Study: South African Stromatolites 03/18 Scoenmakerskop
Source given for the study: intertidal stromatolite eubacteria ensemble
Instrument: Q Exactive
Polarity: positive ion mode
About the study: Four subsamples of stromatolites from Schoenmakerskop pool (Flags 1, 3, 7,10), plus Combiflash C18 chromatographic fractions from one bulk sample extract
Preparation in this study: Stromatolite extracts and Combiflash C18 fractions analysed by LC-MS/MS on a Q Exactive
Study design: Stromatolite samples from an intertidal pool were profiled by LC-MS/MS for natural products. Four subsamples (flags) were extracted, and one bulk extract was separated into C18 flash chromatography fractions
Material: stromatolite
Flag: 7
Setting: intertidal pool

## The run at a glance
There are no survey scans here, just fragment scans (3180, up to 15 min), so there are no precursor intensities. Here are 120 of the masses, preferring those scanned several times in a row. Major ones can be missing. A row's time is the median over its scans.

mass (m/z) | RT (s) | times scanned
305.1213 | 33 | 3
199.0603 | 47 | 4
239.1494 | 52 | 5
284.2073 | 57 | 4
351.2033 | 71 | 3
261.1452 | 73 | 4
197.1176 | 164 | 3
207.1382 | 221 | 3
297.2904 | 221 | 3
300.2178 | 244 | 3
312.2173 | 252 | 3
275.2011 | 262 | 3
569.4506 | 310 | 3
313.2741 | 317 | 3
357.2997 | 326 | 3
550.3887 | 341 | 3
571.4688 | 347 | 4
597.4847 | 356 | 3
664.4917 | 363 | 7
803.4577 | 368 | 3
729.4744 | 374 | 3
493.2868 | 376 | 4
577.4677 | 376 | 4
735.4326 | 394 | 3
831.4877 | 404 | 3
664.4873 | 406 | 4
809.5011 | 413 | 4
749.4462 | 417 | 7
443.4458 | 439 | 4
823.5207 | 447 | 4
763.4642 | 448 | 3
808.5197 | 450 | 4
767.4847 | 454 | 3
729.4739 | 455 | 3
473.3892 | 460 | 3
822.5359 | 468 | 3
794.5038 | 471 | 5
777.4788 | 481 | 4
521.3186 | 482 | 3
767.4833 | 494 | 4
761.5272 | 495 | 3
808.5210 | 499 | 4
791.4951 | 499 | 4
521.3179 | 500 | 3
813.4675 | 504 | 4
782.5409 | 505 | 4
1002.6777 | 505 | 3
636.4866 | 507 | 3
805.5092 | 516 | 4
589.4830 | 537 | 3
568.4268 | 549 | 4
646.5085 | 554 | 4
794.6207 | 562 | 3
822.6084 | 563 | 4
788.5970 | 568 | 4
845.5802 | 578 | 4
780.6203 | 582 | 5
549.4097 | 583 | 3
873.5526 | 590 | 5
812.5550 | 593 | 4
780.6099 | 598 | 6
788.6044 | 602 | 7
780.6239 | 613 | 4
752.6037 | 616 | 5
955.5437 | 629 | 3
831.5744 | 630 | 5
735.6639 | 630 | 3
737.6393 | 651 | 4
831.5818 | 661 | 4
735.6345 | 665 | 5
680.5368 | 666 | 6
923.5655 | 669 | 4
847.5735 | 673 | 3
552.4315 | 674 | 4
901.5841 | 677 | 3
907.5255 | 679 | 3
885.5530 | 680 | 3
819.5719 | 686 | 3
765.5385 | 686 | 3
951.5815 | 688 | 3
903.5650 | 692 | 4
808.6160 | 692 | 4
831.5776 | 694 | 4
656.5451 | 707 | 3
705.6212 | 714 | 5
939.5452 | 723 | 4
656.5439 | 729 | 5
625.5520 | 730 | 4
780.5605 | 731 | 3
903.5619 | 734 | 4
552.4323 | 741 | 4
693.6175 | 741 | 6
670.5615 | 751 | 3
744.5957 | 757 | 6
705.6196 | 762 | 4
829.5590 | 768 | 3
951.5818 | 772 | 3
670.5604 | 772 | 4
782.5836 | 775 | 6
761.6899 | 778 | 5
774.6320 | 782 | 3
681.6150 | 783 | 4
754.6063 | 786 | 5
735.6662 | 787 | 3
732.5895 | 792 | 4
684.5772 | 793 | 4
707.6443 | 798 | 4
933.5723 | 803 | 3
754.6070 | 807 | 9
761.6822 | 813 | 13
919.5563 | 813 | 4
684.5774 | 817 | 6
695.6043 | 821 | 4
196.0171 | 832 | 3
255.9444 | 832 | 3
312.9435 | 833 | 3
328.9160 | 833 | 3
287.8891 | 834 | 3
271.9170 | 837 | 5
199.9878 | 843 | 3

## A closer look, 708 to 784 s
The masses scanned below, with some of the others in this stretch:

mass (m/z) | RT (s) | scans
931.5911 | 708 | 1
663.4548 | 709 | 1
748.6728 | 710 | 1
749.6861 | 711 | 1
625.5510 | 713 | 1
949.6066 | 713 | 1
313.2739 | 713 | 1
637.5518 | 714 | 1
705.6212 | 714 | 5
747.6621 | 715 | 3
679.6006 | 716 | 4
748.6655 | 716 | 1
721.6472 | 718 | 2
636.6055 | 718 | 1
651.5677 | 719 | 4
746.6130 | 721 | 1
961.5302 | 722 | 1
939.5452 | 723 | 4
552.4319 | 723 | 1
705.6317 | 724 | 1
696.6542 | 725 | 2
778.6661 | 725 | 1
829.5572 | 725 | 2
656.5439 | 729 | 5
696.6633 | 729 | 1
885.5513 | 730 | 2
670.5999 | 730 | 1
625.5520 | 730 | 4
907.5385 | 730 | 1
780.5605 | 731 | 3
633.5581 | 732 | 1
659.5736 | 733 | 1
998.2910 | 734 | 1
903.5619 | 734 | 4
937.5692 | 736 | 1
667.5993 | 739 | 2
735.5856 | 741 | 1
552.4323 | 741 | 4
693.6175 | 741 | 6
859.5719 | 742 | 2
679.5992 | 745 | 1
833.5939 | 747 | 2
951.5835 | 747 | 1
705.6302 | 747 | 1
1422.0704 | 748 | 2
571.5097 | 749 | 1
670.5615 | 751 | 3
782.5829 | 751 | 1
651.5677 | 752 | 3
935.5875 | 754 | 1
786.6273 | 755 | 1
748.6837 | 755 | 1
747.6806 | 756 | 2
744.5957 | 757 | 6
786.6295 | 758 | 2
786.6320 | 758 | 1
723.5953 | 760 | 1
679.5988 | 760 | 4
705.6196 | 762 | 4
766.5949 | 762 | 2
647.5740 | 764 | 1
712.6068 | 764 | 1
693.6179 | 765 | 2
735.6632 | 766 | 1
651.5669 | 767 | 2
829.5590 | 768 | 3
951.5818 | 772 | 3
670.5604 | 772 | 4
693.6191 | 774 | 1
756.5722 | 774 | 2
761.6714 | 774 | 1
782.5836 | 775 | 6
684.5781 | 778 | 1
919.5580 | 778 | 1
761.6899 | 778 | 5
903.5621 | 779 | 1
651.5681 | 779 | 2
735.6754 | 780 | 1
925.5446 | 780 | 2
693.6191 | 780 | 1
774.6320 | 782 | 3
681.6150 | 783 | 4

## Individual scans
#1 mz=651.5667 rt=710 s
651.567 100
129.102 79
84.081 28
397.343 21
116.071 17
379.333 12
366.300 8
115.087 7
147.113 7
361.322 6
C39H75N2O5+; most likely C39H74N2O5 as [M+H]+. No structure assigned. Likely class: Carboxylic acids and derivatives.
Chance of each structure for C39H74N2O5 [M+H]+: CCCCCCC=CCCCCCCCC(=O)OC(CCCCCCCCC)CCCCCCCC(=O)NC(CCCN)C(=O)O: 19%; CCCCCCC=CCCCCCCCC(=O)OC(CCCCCCCCCCCCCCC)CC(=O)NC(CCCN)C(=O)O (in silico): 4%; CCCCCCCC=CCCCCCCCC(=O)OC(CCCCCCCC)CCCCCCCC(=O)NC(CCCN)C(=O)O: 4%; none of these: 73%
Annotated peaks: 84.081 C5H10N+; 115.087 C5H11N2O+; 116.071 C5H10NO2+; 129.102 C6H13N2O+; 147.113 C6H15N2O2+; 361.322 C23H41N2O+; 366.300 C22H40NO3+; 379.333 C23H43N2O2+; 397.343 C23H45N2O3+; 651.567 precursor

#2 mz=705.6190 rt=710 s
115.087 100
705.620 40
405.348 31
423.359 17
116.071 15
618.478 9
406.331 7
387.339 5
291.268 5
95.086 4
C43H81N2O5+; most likely C43H80N2O5 as [M+H]+. No structure assigned. Likely class: Carboxylic acids and derivatives. This scan alone may not settle the call.
Chance of each structure for C43H80N2O5 [M+H]+: CCCCCCCCC=CCCCCCCCC(=O)OC(CCCCCCCC=CCCCCCCCC)CC(=O)NC(CCCN)C(=O)O (in silico): 16%; CCCCCCCCC=CCCCCCCCC(=O)OC(C=CCCCCCCCC)CCCCCCCCC(=O)NC(CCCN)C(=O)O: 5%; none of these: 79%
Annotated peaks: 95.086 C7H11+; 115.087 C5H11N2O+; 116.071 C5H10NO2+; 291.268 C20H35O+; 387.339 C25H43N2O+; 405.348 C25H45N2O2+; 406.331 C25H44NO3+; 423.359 C25H47N2O3+; 705.620 precursor

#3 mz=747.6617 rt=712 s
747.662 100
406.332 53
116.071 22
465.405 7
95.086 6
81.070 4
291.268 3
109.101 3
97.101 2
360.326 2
Formula candidates: C46H87N2O5+, score 0.36. Low-mass fragments fit 116.071 C5H10NO2+, 109.101 C8H13+, 95.086 C7H11+, 81.070 C6H9+.

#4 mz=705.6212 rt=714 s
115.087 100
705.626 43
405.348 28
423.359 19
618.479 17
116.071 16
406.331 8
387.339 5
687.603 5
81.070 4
Low-mass fragments fit 116.071 C5H10NO2+, 115.087 C5H11N2O+.

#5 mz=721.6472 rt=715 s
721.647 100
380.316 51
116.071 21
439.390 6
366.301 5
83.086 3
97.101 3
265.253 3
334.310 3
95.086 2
Formula candidates: C44H85N2O5+, score 0.30. Low-mass fragments fit 116.071 C5H10NO2+, 97.101 C7H13+, 83.086 C6H11+.

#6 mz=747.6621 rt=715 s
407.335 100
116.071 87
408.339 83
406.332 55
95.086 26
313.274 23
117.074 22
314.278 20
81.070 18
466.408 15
Ion formula probably C46H87N2O5+.
Annotated peaks: 81.070 C6H9+; 95.086 C7H11+; 116.071 C5H10NO2+; 313.274 C19H37O3+; 406.332 C25H44NO3+; 408.339 C29H44O+•

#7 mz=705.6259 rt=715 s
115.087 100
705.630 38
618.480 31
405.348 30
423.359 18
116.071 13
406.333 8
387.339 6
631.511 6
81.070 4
Low-mass fragments fit 116.071 C5H10NO2+, 115.087 C5H11N2O+.

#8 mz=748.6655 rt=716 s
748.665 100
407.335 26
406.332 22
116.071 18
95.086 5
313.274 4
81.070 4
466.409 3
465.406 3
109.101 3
Formula candidates: C43H90NO8+, score 0.57. Under C43H90NO8+: peaks explained: 407.335 C22H47O6+, 406.332 C25H44NO3+, 313.274 C19H37O3+, 116.071 C5H10NO2+, 109.101 C8H13+, 95.086 C7H11+, 81.070 C6H9+.

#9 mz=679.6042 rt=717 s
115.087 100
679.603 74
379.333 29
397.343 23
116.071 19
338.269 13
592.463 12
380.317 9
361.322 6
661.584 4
Low-mass fragments fit 116.071 C5H10NO2+, 115.087 C5H11N2O+.

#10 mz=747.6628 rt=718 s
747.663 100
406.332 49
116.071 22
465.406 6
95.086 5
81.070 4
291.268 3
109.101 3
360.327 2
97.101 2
Formula candidates: C46H87N2O5+, score 0.29. Low-mass fragments fit 116.071 C5H10NO2+, 109.101 C8H13+, 95.086 C7H11+, 81.070 C6H9+.

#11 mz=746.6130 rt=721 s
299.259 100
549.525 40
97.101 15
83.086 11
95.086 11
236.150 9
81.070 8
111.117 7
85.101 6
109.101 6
Formula candidates: C42H84NO9+, score 0.63. Top candidate: [M+H]+ of C42H83NO9. Under C42H84NO9+: fragment formulas: 549.525 C36H69O3+, 299.259 C18H35O3+, 236.150 C10H22NO5+, 111.117 C8H15+, 109.101 C8H13+, 97.101 C7H13+, 95.086 C7H11+, 85.101 C6H13+, 83.086 C6H11+, 81.070 C6H9+.

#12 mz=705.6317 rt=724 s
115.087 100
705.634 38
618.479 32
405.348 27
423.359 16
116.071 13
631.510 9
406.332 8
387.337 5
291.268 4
Low-mass fragments fit 116.071 C5H10NO2+, 115.087 C5H11N2O+.

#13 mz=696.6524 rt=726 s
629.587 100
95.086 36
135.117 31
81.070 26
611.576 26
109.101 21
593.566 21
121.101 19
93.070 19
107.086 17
C43H86NO5+; most likely C43H82O5 as [M+NH4]+. No structure assigned.
Annotated peaks: 81.070 C6H9+; 93.070 C7H9+; 95.086 C7H11+; 107.086 C8H11+; 109.101 C8H13+; 121.101 C9H13+; 135.117 C10H15+; 593.566 C42H73O+; 611.576 C42H75O2+; 629.587 C42H77O3+

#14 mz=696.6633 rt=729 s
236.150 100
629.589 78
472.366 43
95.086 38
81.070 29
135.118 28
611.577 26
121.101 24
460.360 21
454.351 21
Low-mass fragments fit 135.118 C10H15+, 121.101 C9H13+, 95.086 C7H11+, 81.070 C6H9+.

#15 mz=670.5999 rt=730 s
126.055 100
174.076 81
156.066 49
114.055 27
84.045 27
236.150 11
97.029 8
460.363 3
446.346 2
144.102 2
Ion formula probably C40H80NO6+. This scan alone may not settle the call.
Annotated peaks: 84.045 C4H6NO+; 97.029 C5H5O2+; 114.055 C5H8NO2+; 126.055 C6H8NO2+; 156.066 C7H10NO3+; 174.076 C7H12NO4+; 236.150 C10H22NO5+

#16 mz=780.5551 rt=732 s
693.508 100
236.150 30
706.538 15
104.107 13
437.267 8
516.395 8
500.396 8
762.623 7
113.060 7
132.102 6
Low-mass fragments fit 132.102 C6H14NO2+, 113.060 C6H9O2+, 104.107 C5H14NO+.

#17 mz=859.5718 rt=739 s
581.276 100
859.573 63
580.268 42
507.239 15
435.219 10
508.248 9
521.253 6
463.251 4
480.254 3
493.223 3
Ion formula probably C54H75N4O5+.
Annotated peaks: 507.239 C31H31N4O3+; 508.248 C33H34NO4+; 521.253 C32H33N4O3+; 580.268 C34H36N4O5+•; 581.276 C34H37N4O5+; 859.573 precursor

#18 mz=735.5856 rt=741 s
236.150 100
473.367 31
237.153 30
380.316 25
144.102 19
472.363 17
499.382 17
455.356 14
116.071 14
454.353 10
Low-mass fragments fit 144.102 C7H14NO2+, 116.071 C5H10NO2+.

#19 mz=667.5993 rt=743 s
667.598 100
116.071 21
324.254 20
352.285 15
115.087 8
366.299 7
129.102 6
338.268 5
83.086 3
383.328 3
Ion formula probably C40H79N2O5+.
Annotated peaks: 83.086 C6H11+; 115.087 C5H11N2O+; 116.071 C5H10NO2+; 129.102 C6H13N2O+; 324.254 C19H34NO3+; 338.268 C20H36NO3+; 352.285 C21H38NO3+; 366.299 C22H40NO3+; 383.328 C22H43N2O3+; 667.598 precursor

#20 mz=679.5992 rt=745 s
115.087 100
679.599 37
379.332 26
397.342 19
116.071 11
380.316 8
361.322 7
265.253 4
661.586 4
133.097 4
C41H79N2O5+; most likely C41H78N2O5 as [M+H]+. No structure assigned. Likely class: Carboxylic acids and derivatives.
Chance of each structure for C41H78N2O5 [M+H]+: CCCCCCCCC=CCCCCCCCC(=O)OC(CCCCCCCCCCCCCCC)CC(=O)NC(CCCN)C(=O)O (in silico): 10%; CCCCCCCCC=CCCCCCCCC(=O)OC(CCCCCCCCC)CCCCCCCC(=O)NC(CCCN)C(=O)O: 10%; none of these: 80%
Annotated peaks: 115.087 C5H11N2O+; 116.071 C5H10NO2+; 361.322 C23H41N2O+; 379.332 C23H43N2O2+; 380.316 C23H42NO3+; 397.342 C23H45N2O3+; 679.599 precursor

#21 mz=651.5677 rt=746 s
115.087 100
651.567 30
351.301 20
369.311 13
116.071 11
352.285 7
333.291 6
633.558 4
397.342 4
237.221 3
C39H75N2O5+; most likely C39H74N2O5 as [M+H]+. No structure assigned. Likely class: Carboxylic acids and derivatives.
Chance of each structure for C39H74N2O5 [M+H]+: CCCCCCCCC=CCCCCCCCC(=O)OC(CCCCCCCCCCCCC)CC(=O)NC(CCCN)C(=O)O (in silico): 9%; CCCCCCCCC=CCCCCCCCC(=O)OC(CCCCCCCC)CCCCCCC(=O)NC(CCCN)C(=O)O: 7%; none of these: 84%
Annotated peaks: 115.087 C5H11N2O+; 116.071 C5H10NO2+; 333.291 C21H37N2O+; 351.301 C21H39N2O2+; 352.285 C21H38NO3+; 369.311 C21H41N2O3+; 651.567 precursor

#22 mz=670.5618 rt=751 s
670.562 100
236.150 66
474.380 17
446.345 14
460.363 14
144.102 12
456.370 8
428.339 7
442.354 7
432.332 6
DGTS 29:0, C39H75NO7, [M+H]+; DGTS or DGTA betaine lipid by its class-specific fragments.
Annotated peaks: 144.102 C7H14NO2+; 236.150 C10H22NO5+; 428.339 C24H46NO5+; 432.332 C23H46NO6+; 442.354 C25H48NO5+; 456.370 C26H50NO5+; 460.363 C25H50NO6+; 474.380 C26H52NO6+; 670.562 precursor

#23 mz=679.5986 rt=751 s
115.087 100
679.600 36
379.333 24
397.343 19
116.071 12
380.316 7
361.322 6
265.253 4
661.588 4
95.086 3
C41H79N2O5+; most likely C41H78N2O5 as [M+H]+. No structure assigned. Likely class: Carboxylic acids and derivatives.
Chance of each structure for C41H78N2O5 [M+H]+: CCCCCCCCC=CCCCCCCCC(=O)OC(CCCCCCCCCCCCCCC)CC(=O)NC(CCCN)C(=O)O (in silico): 10%; CCCCCCCCC=CCCCCCCCC(=O)OC(CCCCCCCCC)CCCCCCCC(=O)NC(CCCN)C(=O)O: 10%; none of these: 80%
Annotated peaks: 115.087 C5H11N2O+; 116.071 C5H10NO2+; 265.253 C18H33O+; 361.322 C23H41N2O+; 379.333 C23H43N2O2+; 380.316 C23H42NO3+; 397.343 C23H45N2O3+; 679.600 precursor

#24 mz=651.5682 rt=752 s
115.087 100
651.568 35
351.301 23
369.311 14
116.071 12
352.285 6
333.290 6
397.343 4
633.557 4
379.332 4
C39H75N2O5+; most likely C39H74N2O5 as [M+H]+. No structure assigned. Likely class: Carboxylic acids and derivatives.
Chance of each structure for C39H74N2O5 [M+H]+: CCCCCCCCC=CCCCCCCCC(=O)OC(CCCCCCCCCCCCC)CC(=O)NC(CCCN)C(=O)O (in silico): 9%; CCCCCCCCC=CCCCCCCCC(=O)OC(CCCCCCCC)CCCCCCC(=O)NC(CCCN)C(=O)O: 7%; none of these: 84%
Annotated peaks: 115.087 C5H11N2O+; 116.071 C5H10NO2+; 333.290 C21H37N2O+; 351.301 C21H39N2O2+; 352.285 C21H38NO3+; 369.311 C21H41N2O3+; 651.568 precursor

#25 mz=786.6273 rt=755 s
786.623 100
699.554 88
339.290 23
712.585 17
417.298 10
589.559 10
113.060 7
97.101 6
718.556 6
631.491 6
Lipid: DGTS 38:5 (C48H83NO7, [M+H]+).
Annotated peaks: 97.101 C7H13+; 113.060 C6H9O2+; 339.290 C21H39O3+; 417.298 C26H41O4+; 589.559 C42H71N+•; 631.491 C39H67O6+; 699.554 C44H75O6+ (C4H9NO lost); 712.585 C45H78NO5+ (C3H6O2 lost); 786.623 precursor

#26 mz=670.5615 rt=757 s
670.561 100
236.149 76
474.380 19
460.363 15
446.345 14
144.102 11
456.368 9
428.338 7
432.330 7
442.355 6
DGTS or DGTA betaine lipid; DGTS 29:0; C39H75NO7; [M+H]+.
Annotated peaks: 144.102 C7H14NO2+; 236.149 C10H22NO5+; 428.338 C24H46NO5+; 442.355 C25H48NO5+; 456.368 C26H50NO5+; 460.363 C25H50NO6+; 474.380 C26H52NO6+; 670.561 precursor

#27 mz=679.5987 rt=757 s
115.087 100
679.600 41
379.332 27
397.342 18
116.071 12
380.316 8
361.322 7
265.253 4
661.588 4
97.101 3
C41H79N2O5+; most likely C41H78N2O5 as [M+H]+. No structure assigned. Likely class: Carboxylic acids and derivatives.
Chance of each structure for C41H78N2O5 [M+H]+: CCCCCCCCC=CCCCCCCCC(=O)OC(CCCCCCCCCCCCCCC)CC(=O)NC(CCCN)C(=O)O (in silico): 10%; CCCCCCCCC=CCCCCCCCC(=O)OC(CCCCCCCCC)CCCCCCCC(=O)NC(CCCN)C(=O)O: 10%; none of these: 80%
Annotated peaks: 115.087 C5H11N2O+; 116.071 C5H10NO2+; 265.253 C18H33O+; 361.322 C23H41N2O+; 379.332 C23H43N2O2+; 380.316 C23H42NO3+; 397.342 C23H45N2O3+; 679.600 precursor

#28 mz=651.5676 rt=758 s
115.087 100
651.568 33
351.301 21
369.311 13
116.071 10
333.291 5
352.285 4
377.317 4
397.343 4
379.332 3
C39H75N2O5+; most likely C39H74N2O5 as [M+H]+. No structure assigned.
Chance of each structure for C39H74N2O5 [M+H]+: CCCCCCCCC=CCCCCCCCC(=O)OC(CCCCCCCCCCCCC)CC(=O)NC(CCCN)C(=O)O (in silico): 9%; CCCCCCCCC=CCCCCCCCC(=O)OC(CCCCCCCC)CCCCCCC(=O)NC(CCCN)C(=O)O: 7%; none of these: 84%
Annotated peaks: 115.087 C5H11N2O+; 116.071 C5H10NO2+; 333.291 C21H37N2O+; 351.301 C21H39N2O2+; 352.285 C21H38NO3+; 369.311 C21H41N2O3+; 651.568 precursor

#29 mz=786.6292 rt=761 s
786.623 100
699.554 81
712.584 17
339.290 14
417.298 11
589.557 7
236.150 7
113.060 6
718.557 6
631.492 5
[M+H]+ of DGTS 38:5, C48H83NO7 (rule-based lipid annotation). Only the total of carbons and double bonds is known.
Annotated peaks: 113.060 C6H9O2+; 236.150 C10H22NO5+; 339.290 C21H39O3+; 589.557 C39H73O3+; 631.492 C39H67O6+; 699.554 C44H75O6+ (C4H9NO lost); 786.623 precursor

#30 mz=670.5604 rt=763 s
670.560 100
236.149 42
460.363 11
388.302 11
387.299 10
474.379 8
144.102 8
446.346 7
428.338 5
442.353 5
Level 3: DGTS 29:0 | C39H75NO7 | [M+H]+.
Annotated peaks: 144.102 C7H14NO2+; 236.149 C10H22NO5+; 428.338 C24H46NO5+; 442.353 C25H48NO5+; 460.363 C25H50NO6+; 474.379 C26H52NO6+; 670.560 precursor

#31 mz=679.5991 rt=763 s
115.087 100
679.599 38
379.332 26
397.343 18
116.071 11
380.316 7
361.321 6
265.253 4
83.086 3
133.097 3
C41H79N2O5+; most likely C41H78N2O5 as [M+H]+. No structure assigned. Likely class: Carboxylic acids and derivatives.
Chance of each structure for C41H78N2O5 [M+H]+: CCCCCCCCC=CCCCCCCCC(=O)OC(CCCCCCCCCCCCCCC)CC(=O)NC(CCCN)C(=O)O (in silico): 10%; CCCCCCCCC=CCCCCCCCC(=O)OC(CCCCCCCCC)CCCCCCCC(=O)NC(CCCN)C(=O)O: 10%; none of these: 80%
Annotated peaks: 115.087 C5H11N2O+; 116.071 C5H10NO2+; 361.321 C23H41N2O+; 379.332 C23H43N2O2+; 380.316 C23H42NO3+; 397.343 C23H45N2O3+; 679.599 precursor

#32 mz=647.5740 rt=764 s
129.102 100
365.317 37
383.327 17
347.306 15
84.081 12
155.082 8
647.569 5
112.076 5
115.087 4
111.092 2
Ion formula probably C40H75N2O4+. This ion alone may not settle the call.
Annotated peaks: 84.081 C5H10N+; 112.076 C6H10NO+; 129.102 C6H13N2O+; 155.082 C7H11N2O2+; 347.306 C22H39N2O+; 365.317 C22H41N2O2+; 383.327 C22H43N2O3+; 647.569 precursor

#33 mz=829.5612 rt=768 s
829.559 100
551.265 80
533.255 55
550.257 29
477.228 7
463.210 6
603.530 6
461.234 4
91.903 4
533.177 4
Ion formula probably C53H73N4O4+. This ion alone may not settle the call.
Annotated peaks: 461.234 C30H29N4O+; 477.228 C30H29N4O2+; 533.255 C33H33N4O3+; 550.257 C33H34N4O4+•; 551.265 C33H35N4O4+; 829.559 precursor

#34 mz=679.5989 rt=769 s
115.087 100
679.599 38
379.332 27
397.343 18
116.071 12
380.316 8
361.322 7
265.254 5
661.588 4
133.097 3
C41H79N2O5+; most likely C41H78N2O5 as [M+H]+. No structure assigned. Likely class: Carboxylic acids and derivatives.
Chance of each structure for C41H78N2O5 [M+H]+: CCCCCCCCC=CCCCCCCCC(=O)OC(CCCCCCCCCCCCCCC)CC(=O)NC(CCCN)C(=O)O (in silico): 10%; CCCCCCCCC=CCCCCCCCC(=O)OC(CCCCCCCCC)CCCCCCCC(=O)NC(CCCN)C(=O)O: 10%; none of these: 80%
Annotated peaks: 115.087 C5H11N2O+; 116.071 C5H10NO2+; 265.254 C18H33O+; 361.322 C23H41N2O+; 379.332 C23H43N2O2+; 380.316 C23H42NO3+; 397.343 C23H45N2O3+; 661.588 C41H77N2O4+ (H2O lost); 679.599 precursor

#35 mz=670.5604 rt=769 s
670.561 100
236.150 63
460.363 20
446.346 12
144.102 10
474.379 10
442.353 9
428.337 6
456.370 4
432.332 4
DGTS or DGTA betaine lipid; DGTS 29:0; C39H75NO7; [M+H]+. Only the total of carbons and double bonds is known.
Annotated peaks: 144.102 C7H14NO2+; 236.150 C10H22NO5+; 428.337 C24H46NO5+; 432.332 C23H46NO6+; 442.353 C25H48NO5+; 446.346 C24H48NO6+; 456.370 C26H50NO5+; 460.363 C25H50NO6+; 474.379 C26H52NO6+; 670.561 precursor

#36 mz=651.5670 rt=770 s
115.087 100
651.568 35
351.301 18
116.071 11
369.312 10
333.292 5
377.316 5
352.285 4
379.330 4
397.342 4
C39H75N2O5+; most likely C39H74N2O5 as [M+H]+. No structure assigned. Likely class: Carboxylic acids and derivatives.
Chance of each structure for C39H74N2O5 [M+H]+: CCCCCCCCC=CCCCCCCCC(=O)OC(CCCCCCCCCCCCC)CC(=O)NC(CCCN)C(=O)O (in silico): 9%; CCCCCCCCC=CCCCCCCCC(=O)OC(CCCCCCCC)CCCCCCC(=O)NC(CCCN)C(=O)O: 7%; none of these: 84%
Annotated peaks: 115.087 C5H11N2O+; 116.071 C5H10NO2+; 333.292 C21H37N2O+; 351.301 C21H39N2O2+; 352.285 C21H38NO3+; 369.312 C21H41N2O3+; 377.316 C23H41N2O2+; 651.568 precursor

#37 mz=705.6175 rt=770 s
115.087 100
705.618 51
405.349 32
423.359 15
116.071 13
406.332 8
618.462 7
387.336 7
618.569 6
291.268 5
C43H81N2O5+; most likely C43H80N2O5 as [M+H]+. No structure assigned. Likely class: Carboxylic acids and derivatives.
Chance of each structure for C43H80N2O5 [M+H]+: CCCCCCCCC=CCCCCCCCC(=O)OC(CCCCCCCC=CCCCCCCCC)CC(=O)NC(CCCN)C(=O)O (in silico): 19%; CCCCCCCCC=CCCCCCCCC(=O)OC(C=CCCCCCCCC)CCCCCCCCC(=O)NC(CCCN)C(=O)O: 6%; none of these: 75%
Annotated peaks: 115.087 C5H11N2O+; 116.071 C5H10NO2+; 291.268 C20H35O+; 387.336 C25H43N2O+; 405.349 C25H45N2O2+; 406.332 C25H44NO3+; 423.359 C25H47N2O3+; 705.618 precursor

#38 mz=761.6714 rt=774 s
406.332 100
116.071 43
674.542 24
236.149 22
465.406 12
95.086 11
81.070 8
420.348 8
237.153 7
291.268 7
Low-mass fragments fit 116.071 C5H10NO2+, 95.086 C7H11+, 81.070 C6H9+.

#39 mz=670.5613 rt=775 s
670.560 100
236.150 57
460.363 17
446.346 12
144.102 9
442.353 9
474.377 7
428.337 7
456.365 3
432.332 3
DGTS or DGTA betaine lipid; DGTS 29:0; C39H75NO7; [M+H]+.
Annotated peaks: 144.102 C7H14NO2+; 236.150 C10H22NO5+; 428.337 C24H46NO5+; 432.332 C23H46NO6+; 442.353 C25H48NO5+; 446.346 C24H48NO6+; 460.363 C25H50NO6+; 474.377 C26H52NO6+; 670.560 precursor

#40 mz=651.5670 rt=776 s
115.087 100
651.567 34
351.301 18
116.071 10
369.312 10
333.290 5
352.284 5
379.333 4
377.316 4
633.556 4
C39H75N2O5+; most likely C39H74N2O5 as [M+H]+. No structure assigned. Likely class: Carboxylic acids and derivatives.
Chance of each structure for C39H74N2O5 [M+H]+: CCCCCCCCC=CCCCCCCCC(=O)OC(CCCCCCCCCCCCC)CC(=O)NC(CCCN)C(=O)O (in silico): 9%; CCCCCCCCC=CCCCCCCCC(=O)OC(CCCCCCCC)CCCCCCC(=O)NC(CCCN)C(=O)O: 7%; none of these: 84%
Annotated peaks: 115.087 C5H11N2O+; 116.071 C5H10NO2+; 333.290 C21H37N2O+; 351.301 C21H39N2O2+; 352.284 C21H38NO3+; 369.312 C21H41N2O3+; 377.316 C23H41N2O2+; 379.333 C23H43N2O2+; 651.567 precursor

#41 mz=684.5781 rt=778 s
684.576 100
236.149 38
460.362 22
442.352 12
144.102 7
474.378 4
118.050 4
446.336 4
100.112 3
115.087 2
[M+H]+ of DGTS 30:0, C40H77NO7 (rule-based lipid annotation).
Annotated peaks: 100.112 C6H14N+; 118.050 C4H8NO3+; 144.102 C7H14NO2+; 236.149 C10H22NO5+; 442.352 C25H48NO5+; 460.362 C25H50NO6+; 474.378 C26H52NO6+; 684.576 precursor

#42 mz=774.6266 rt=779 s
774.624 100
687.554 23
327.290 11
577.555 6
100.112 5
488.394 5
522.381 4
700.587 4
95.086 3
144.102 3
[M+H]+ of DGTS 37:4, C47H83NO7 (rule-based lipid annotation).
Annotated peaks: 95.086 C7H11+; 100.112 C6H14N+; 144.102 C7H14NO2+; 327.290 C20H39O3+; 488.394 C27H54NO6+; 522.381 C30H52NO6+; 577.555 C38H73O3+; 687.554 C43H75O6+ (C4H9NO lost); 700.587 C44H78NO5+ (C3H6O2 lost); 774.624 precursor

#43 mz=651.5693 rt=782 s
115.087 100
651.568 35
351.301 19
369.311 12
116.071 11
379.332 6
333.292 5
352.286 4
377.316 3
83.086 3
C39H75N2O5+; most likely C39H74N2O5 as [M+H]+. No structure assigned. Likely class: Carboxylic acids and derivatives.
Chance of each structure for C39H74N2O5 [M+H]+: CCCCCCCCC=CCCCCCCCC(=O)OC(CCCCCCCCCCCCC)CC(=O)NC(CCCN)C(=O)O (in silico): 9%; CCCCCCCCC=CCCCCCCCC(=O)OC(CCCCCCCC)CCCCCCC(=O)NC(CCCN)C(=O)O: 7%; none of these: 84%
Annotated peaks: 115.087 C5H11N2O+; 116.071 C5H10NO2+; 333.292 C21H37N2O+; 351.301 C21H39N2O2+; 352.286 C21H38NO3+; 369.311 C21H41N2O3+; 379.332 C23H43N2O2+; 651.568 precursor

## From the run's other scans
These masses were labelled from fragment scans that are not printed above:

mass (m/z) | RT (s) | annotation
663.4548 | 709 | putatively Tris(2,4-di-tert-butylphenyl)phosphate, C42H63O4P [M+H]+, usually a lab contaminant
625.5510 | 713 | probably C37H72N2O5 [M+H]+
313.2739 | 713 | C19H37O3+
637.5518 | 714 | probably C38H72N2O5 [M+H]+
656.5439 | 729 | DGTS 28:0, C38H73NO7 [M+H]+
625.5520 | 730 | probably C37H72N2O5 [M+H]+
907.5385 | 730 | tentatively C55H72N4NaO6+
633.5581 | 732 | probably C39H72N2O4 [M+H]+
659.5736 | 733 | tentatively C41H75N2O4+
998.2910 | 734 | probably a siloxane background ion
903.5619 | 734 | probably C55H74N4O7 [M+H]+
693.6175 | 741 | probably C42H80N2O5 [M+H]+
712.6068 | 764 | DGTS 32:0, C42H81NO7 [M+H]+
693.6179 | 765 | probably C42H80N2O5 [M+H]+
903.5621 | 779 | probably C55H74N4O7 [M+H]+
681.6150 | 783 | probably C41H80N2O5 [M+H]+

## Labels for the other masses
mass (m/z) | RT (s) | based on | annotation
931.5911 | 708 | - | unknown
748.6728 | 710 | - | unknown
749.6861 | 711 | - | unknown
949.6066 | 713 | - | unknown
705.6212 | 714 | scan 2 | probably C43H80N2O5 [M+H]+
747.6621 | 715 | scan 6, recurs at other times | tentatively C46H87N2O5+ (perhaps background, or a peak's tail)
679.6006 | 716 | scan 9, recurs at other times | unknown (perhaps background, or a peak's tail)
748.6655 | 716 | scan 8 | unknown
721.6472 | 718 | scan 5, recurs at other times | unknown (perhaps background, or a peak's tail)
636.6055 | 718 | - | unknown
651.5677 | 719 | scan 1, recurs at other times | probably C39H74N2O5 [M+H]+ (perhaps background, or a peak's tail)
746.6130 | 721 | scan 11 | unknown
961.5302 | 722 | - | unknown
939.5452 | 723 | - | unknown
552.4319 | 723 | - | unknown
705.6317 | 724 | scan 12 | unknown
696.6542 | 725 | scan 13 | probably C43H82O5 [M+NH4]+
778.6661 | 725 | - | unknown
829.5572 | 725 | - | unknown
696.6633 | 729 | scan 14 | unknown
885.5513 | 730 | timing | probably [M+H-H2O]+ of the molecule that gives 903.5619 (C55H74N4O7)
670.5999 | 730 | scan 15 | tentatively C40H80NO6+
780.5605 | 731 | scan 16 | unknown
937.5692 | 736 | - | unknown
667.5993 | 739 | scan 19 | tentatively C40H79N2O5+
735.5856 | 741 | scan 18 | unknown
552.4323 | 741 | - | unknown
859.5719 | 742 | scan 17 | tentatively C54H75N4O5+
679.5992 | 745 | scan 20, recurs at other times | probably C41H78N2O5 [M+H]+ (perhaps background, or a peak's tail)
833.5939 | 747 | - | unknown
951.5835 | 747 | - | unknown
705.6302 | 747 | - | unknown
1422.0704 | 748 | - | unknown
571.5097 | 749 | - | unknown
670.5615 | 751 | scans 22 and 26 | DGTS 29:0, C39H75NO7 [M+H]+
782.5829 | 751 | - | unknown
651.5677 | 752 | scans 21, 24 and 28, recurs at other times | probably C39H74N2O5 [M+H]+ (perhaps background, or a peak's tail)
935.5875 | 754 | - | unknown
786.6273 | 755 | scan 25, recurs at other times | DGTS 38:5, C48H83NO7 [M+H]+ (perhaps background, or a peak's tail)
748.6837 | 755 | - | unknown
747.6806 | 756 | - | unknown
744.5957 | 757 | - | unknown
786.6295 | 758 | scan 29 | DGTS 38:5, C48H83NO7 [M+H]+
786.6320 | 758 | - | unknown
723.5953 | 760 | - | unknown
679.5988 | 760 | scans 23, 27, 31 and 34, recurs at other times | probably C41H78N2O5 [M+H]+ (perhaps background, or a peak's tail)
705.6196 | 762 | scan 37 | probably C43H80N2O5 [M+H]+
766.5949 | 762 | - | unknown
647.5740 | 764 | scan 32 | tentatively C40H75N2O4+
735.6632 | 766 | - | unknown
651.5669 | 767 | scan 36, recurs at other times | probably C39H74N2O5 [M+H]+ (perhaps background, or a peak's tail)
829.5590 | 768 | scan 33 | tentatively C53H73N4O4+
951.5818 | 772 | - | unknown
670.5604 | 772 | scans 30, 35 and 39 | DGTS 29:0, C39H75NO7 [M+H]+
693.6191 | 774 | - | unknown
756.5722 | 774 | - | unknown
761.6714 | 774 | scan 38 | unknown
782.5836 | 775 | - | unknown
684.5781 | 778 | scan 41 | DGTS 30:0, C40H77NO7 [M+H]+
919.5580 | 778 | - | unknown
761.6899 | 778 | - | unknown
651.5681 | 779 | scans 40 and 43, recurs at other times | probably C39H74N2O5 [M+H]+ (perhaps background, or a peak's tail)
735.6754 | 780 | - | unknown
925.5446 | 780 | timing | probably [M+Na]+ of the molecule that gives 903.5621 (C55H74N4O7)
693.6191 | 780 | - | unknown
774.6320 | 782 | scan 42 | DGTS 37:4, C47H83NO7 [M+H]+

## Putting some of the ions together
- At 734 s, 2 masses probably come from one molecule, C55H74N4O7: 903.5619 [M+H]+ and 885.5513 [M+H-H2O]+.
- At 779 s, 2 masses probably come from one molecule, C55H74N4O7: 903.5621 [M+H]+ and 925.5446 [M+Na]+.